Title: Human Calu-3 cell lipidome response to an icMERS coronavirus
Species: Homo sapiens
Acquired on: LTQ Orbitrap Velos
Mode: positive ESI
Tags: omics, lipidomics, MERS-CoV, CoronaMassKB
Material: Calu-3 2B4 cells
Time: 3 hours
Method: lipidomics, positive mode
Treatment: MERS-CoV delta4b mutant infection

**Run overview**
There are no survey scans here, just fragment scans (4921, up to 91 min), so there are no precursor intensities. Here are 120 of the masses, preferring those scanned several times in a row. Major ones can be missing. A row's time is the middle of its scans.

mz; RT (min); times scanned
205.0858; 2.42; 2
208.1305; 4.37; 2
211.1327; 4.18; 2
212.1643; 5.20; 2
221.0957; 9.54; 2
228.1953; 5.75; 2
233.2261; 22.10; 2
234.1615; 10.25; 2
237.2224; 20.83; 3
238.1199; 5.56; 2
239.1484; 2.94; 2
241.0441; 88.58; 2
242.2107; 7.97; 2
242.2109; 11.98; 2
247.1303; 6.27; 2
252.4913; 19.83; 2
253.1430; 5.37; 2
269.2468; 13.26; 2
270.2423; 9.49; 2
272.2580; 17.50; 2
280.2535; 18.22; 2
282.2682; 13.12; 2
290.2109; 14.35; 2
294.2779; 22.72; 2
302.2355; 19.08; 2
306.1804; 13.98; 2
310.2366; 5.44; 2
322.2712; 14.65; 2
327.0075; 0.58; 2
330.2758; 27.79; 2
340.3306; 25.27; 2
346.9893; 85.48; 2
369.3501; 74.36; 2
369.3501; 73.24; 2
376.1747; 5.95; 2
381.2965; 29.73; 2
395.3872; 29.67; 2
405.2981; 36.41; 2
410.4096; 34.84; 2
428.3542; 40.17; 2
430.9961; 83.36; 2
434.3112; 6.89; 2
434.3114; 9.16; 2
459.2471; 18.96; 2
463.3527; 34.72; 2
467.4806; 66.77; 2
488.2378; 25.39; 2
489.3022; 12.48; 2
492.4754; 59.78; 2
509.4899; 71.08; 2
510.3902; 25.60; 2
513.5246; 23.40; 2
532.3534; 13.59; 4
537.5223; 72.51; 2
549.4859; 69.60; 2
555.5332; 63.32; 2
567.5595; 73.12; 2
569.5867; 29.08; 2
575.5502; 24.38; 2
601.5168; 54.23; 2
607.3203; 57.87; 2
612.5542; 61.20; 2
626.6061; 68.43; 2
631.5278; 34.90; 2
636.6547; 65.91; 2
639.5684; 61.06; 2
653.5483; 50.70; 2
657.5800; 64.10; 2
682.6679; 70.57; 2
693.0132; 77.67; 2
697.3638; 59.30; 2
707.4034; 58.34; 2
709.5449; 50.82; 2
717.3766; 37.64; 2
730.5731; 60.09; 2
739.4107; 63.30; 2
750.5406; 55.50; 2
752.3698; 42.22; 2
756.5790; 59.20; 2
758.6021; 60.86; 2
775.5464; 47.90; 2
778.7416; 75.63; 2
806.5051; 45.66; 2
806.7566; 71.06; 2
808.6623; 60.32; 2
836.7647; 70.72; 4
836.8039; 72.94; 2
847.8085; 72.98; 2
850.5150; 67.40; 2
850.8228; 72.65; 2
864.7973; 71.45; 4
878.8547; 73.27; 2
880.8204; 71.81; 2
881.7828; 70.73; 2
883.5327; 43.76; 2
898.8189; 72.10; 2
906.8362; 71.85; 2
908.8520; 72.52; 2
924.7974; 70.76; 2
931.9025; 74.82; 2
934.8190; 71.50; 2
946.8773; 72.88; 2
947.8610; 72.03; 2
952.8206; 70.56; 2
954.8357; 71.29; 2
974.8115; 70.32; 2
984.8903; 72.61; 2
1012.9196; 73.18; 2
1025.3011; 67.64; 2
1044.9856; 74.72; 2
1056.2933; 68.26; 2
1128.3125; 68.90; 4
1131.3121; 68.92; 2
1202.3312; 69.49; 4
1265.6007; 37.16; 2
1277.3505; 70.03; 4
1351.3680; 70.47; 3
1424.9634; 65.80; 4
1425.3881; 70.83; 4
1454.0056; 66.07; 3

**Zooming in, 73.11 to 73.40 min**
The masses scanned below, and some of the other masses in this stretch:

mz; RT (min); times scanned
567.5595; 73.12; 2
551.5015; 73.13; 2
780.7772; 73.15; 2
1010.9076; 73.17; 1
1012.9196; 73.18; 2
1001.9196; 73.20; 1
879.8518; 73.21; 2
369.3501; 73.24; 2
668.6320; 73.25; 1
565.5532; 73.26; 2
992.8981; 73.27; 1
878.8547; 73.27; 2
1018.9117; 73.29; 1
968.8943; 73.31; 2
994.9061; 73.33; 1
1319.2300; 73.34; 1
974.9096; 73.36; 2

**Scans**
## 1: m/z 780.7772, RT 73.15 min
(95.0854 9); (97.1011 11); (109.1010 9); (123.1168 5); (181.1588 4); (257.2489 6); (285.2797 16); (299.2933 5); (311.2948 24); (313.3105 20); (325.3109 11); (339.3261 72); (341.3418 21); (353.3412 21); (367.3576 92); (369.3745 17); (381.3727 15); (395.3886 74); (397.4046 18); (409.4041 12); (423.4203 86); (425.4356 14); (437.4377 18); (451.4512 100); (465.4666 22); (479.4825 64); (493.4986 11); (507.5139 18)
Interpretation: Tentative composition C50H102NO4+.
Assigned peaks:
  95.0854: C7H11+
  97.1011: C7H13+
  109.1010: C8H13+
  123.1168: C9H15+
  181.1588: C12H21O+
  285.2797: C18H37O2+
  311.2948: C20H39O2+
  313.3105: C20H41O2+
  325.3109: C21H41O2+
  339.3261: C22H43O2+
  341.3418: C22H45O2+
  353.3412: C23H45O2+
  367.3576: C24H47O2+
  369.3745: C24H49O2+
  381.3727: C25H49O2+
  395.3886: C26H51O2+
  397.4046: C26H53O2+
  409.4041: C27H53O2+
  423.4203: C28H55O2+
  425.4356: C28H57O2+
  451.4512: C30H59O2+
  465.4666: C31H61O2+
  479.4825: C32H63O2+
  493.4986: C33H65O2+
  507.5139: C34H67O2+

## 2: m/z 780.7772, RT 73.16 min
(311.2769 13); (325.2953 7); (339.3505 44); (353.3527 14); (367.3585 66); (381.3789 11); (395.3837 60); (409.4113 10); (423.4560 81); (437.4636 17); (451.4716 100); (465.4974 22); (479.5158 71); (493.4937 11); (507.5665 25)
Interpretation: Tentative composition C50H102NO4+. This scan alone may not settle the call.

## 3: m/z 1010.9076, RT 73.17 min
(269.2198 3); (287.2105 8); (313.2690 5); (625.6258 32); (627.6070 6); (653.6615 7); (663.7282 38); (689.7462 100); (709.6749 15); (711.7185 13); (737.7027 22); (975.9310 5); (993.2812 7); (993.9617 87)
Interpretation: Tentative composition C65H120NO6+. This scan alone may not settle the call.

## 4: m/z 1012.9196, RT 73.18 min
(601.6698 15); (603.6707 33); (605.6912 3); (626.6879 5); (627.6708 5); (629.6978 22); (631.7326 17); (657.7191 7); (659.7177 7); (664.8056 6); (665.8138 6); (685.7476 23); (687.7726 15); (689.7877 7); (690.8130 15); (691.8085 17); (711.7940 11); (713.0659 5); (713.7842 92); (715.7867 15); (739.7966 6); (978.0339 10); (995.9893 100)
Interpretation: Tentative composition C65H120NO6+. What was isolated is the M+2 isotope of that ion.

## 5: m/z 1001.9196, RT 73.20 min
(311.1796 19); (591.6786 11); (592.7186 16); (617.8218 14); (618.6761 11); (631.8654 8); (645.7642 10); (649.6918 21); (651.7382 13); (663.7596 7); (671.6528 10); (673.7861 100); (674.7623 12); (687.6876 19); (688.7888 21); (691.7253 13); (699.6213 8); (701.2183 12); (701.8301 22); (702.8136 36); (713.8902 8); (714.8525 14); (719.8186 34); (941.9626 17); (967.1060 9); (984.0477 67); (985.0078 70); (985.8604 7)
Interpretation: Tentative composition C63H121N2O6+. Another ion of the same compound would help confirm this.

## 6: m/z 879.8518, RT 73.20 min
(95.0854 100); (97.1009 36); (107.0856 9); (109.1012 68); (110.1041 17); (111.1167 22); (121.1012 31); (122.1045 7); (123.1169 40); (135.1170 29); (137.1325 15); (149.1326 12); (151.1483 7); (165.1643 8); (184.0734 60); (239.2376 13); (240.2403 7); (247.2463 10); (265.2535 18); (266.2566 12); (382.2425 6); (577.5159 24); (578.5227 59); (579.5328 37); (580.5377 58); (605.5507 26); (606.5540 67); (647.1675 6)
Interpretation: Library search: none. Formula: undetermined. By mass alone: 165.1643 C12H21+, 151.1483 C11H19+, 149.1326 C11H17+, 137.1325 C10H17+, 135.1170 C10H15+, 123.1169 C9H15+, 121.1012 C9H13+, 111.1167 C8H15+, 109.1012 C8H13+, 107.0856 C8H11+, 97.1009 C7H13+, 95.0854 C7H11+.

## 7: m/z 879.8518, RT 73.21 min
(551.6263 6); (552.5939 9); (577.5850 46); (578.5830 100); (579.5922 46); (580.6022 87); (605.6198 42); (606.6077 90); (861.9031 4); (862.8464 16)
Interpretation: Tentative composition C56H112NO5+. What was isolated is the M+1 isotope of that ion.

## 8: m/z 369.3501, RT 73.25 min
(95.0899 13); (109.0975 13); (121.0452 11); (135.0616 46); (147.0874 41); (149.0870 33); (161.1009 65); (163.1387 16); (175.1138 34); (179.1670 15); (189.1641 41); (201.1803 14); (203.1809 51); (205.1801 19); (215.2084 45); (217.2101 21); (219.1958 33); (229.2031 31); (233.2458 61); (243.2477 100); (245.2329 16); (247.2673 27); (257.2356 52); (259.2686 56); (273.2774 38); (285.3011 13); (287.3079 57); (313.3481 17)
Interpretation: The ion is C27H45+. This scan alone may not settle the call. Much of the strong signal is not assigned to this ion.

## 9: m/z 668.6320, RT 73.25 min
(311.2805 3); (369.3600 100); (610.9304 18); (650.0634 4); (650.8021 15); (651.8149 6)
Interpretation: Tentative composition C45H82NO2+. (p = 0.70)

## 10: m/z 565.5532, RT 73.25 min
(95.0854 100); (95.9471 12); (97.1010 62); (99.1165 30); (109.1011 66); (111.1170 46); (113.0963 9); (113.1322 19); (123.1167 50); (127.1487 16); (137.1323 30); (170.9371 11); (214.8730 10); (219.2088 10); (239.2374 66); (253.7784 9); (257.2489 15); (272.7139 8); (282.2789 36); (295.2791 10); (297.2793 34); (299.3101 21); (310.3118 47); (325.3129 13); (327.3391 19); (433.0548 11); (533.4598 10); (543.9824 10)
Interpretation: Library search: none. Tentative formulas, best first: C37H73O3+ 0.62. The first would be C37H72O3 as [M+H]+. If C37H73O3+: peaks explained: 297.2793 C19H37O2+, 239.2374 C16H31O+, 137.1323 C10H17+, 127.1487 C9H19+, 123.1167 C9H15+, 113.1322 C8H17+, 113.0963 C7H13O+, 111.1170 C8H15+, 109.1011 C8H13+, 99.1165 C7H15+, 97.1010 C7H13+, 95.0854 C7H11+.

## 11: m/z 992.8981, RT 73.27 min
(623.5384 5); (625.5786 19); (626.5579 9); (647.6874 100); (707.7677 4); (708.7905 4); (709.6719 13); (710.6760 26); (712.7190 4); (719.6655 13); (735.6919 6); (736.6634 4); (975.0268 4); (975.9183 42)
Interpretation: Tentative composition C65H118NO5+. This scan alone may not settle the call.

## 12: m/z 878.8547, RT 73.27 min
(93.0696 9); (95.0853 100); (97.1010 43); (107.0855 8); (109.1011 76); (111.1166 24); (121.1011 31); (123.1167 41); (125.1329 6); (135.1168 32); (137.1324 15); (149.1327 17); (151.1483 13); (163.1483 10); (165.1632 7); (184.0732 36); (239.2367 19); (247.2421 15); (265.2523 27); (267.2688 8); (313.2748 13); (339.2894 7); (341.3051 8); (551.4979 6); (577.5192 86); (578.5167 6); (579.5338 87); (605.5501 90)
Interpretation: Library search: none. Formula: undetermined. By mass alone: 165.1632 C12H21+, 163.1483 C12H19+, 151.1483 C11H19+, 149.1327 C11H17+, 137.1324 C10H17+, 135.1168 C10H15+, 125.1329 C9H17+, 123.1167 C9H15+, 121.1011 C9H13+, 111.1166 C8H15+, 109.1011 C8H13+, 107.0855 C8H11+, 97.1010 C7H13+, 95.0853 C7H11+, 93.0696 C7H9+.

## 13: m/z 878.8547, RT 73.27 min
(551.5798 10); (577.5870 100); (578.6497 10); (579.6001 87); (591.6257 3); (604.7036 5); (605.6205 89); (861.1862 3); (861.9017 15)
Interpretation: Tentative composition C56H112NO5+. This scan alone may not settle the call.

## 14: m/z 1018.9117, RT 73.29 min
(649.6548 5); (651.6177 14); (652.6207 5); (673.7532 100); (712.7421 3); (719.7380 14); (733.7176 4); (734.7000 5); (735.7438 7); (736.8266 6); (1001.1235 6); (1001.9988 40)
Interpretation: Tentative composition C67H120NO5+. This scan alone may not settle the call.

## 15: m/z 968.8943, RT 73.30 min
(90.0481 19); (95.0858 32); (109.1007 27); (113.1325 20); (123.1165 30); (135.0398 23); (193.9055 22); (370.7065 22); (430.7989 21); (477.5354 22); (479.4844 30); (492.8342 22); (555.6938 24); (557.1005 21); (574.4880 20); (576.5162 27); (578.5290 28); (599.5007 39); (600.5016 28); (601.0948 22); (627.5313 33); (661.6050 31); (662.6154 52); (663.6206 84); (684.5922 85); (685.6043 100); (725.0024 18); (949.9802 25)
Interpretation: Tentative composition C63H118NO5+. This scan alone may not settle the call.

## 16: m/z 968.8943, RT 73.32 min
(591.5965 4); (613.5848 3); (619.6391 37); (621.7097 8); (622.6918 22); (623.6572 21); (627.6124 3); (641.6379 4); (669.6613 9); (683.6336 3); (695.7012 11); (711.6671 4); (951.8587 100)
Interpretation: Tentative composition C63H118NO5+. This scan alone may not settle the call.

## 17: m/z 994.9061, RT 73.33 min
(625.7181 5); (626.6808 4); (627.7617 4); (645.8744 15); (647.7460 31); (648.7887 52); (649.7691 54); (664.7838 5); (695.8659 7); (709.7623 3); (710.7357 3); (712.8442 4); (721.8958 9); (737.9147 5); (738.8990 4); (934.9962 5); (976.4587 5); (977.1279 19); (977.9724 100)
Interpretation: Tentative composition C65H118NO5+. What was isolated is the M+2 isotope of that ion.

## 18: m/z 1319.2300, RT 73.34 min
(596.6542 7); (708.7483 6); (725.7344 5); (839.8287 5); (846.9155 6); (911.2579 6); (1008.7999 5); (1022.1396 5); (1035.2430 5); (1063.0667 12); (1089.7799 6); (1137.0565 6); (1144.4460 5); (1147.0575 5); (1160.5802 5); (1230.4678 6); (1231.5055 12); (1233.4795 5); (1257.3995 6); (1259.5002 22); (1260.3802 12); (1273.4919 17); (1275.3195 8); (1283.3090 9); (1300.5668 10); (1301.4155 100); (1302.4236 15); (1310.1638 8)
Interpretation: Tentative composition C90H160NO4+. Another ion of the same compound would help confirm this.

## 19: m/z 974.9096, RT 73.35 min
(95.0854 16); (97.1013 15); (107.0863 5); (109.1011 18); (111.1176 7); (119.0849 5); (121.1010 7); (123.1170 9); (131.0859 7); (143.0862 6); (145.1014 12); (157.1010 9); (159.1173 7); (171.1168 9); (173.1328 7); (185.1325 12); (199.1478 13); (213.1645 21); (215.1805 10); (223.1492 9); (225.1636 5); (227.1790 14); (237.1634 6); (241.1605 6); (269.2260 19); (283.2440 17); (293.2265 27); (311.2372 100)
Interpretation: Tentative composition C62H120NO6+. (p = 0.51).
Assigned peaks:
  95.0854: C7H11+
  97.1013: C7H13+
  107.0863: C8H11+
  109.1011: C8H13+
  111.1176: C8H15+
  119.0849: C9H11+
  121.1010: C9H13+
  123.1170: C9H15+
  131.0859: C10H11+
  143.0862: C11H11+
  145.1014: C11H13+
  157.1010: C12H13+
  159.1173: C12H15+
  171.1168: C13H15+
  173.1328: C13H17+
  185.1325: C14H17+
  199.1478: C15H19+
  213.1645: C16H21+
  215.1805: C16H23+
  223.1492: C17H19+
  225.1636: C17H21+
  227.1790: C17H23+
  237.1634: C18H21+
  269.2260: C20H29+
  293.2265: C22H29+
  311.2372: C22H31O+

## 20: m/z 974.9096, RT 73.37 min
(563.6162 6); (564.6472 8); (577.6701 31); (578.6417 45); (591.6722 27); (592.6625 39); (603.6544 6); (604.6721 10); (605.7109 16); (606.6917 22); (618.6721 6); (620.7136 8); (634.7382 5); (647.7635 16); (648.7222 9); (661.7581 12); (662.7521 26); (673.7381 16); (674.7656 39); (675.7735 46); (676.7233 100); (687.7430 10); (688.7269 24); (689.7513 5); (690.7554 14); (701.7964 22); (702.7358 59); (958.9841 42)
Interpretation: Tentative composition C62H120NO6+.

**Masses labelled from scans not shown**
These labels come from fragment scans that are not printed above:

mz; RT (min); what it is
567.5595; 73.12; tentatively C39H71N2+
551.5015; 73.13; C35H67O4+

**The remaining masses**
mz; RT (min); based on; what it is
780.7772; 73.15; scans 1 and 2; tentatively C50H102NO4+
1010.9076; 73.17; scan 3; tentatively C65H120NO6+
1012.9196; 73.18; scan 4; perhaps an isotope peak of C65H120NO6+
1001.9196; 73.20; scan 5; tentatively C63H121N2O6+
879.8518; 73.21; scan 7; perhaps an isotope peak of C56H112NO5+
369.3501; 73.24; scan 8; probably C27H45+ (the spectrum may be mixed)
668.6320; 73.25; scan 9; tentatively C45H82NO2+
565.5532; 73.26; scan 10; unlabelled
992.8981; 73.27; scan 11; tentatively C65H118NO5+
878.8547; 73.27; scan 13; tentatively C56H112NO5+
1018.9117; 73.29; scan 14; tentatively C67H120NO5+
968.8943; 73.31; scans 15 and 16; tentatively C63H118NO5+
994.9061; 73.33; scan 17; perhaps an isotope peak of C65H118NO5+
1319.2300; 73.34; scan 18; tentatively C90H160NO4+
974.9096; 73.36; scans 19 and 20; tentatively C62H120NO6+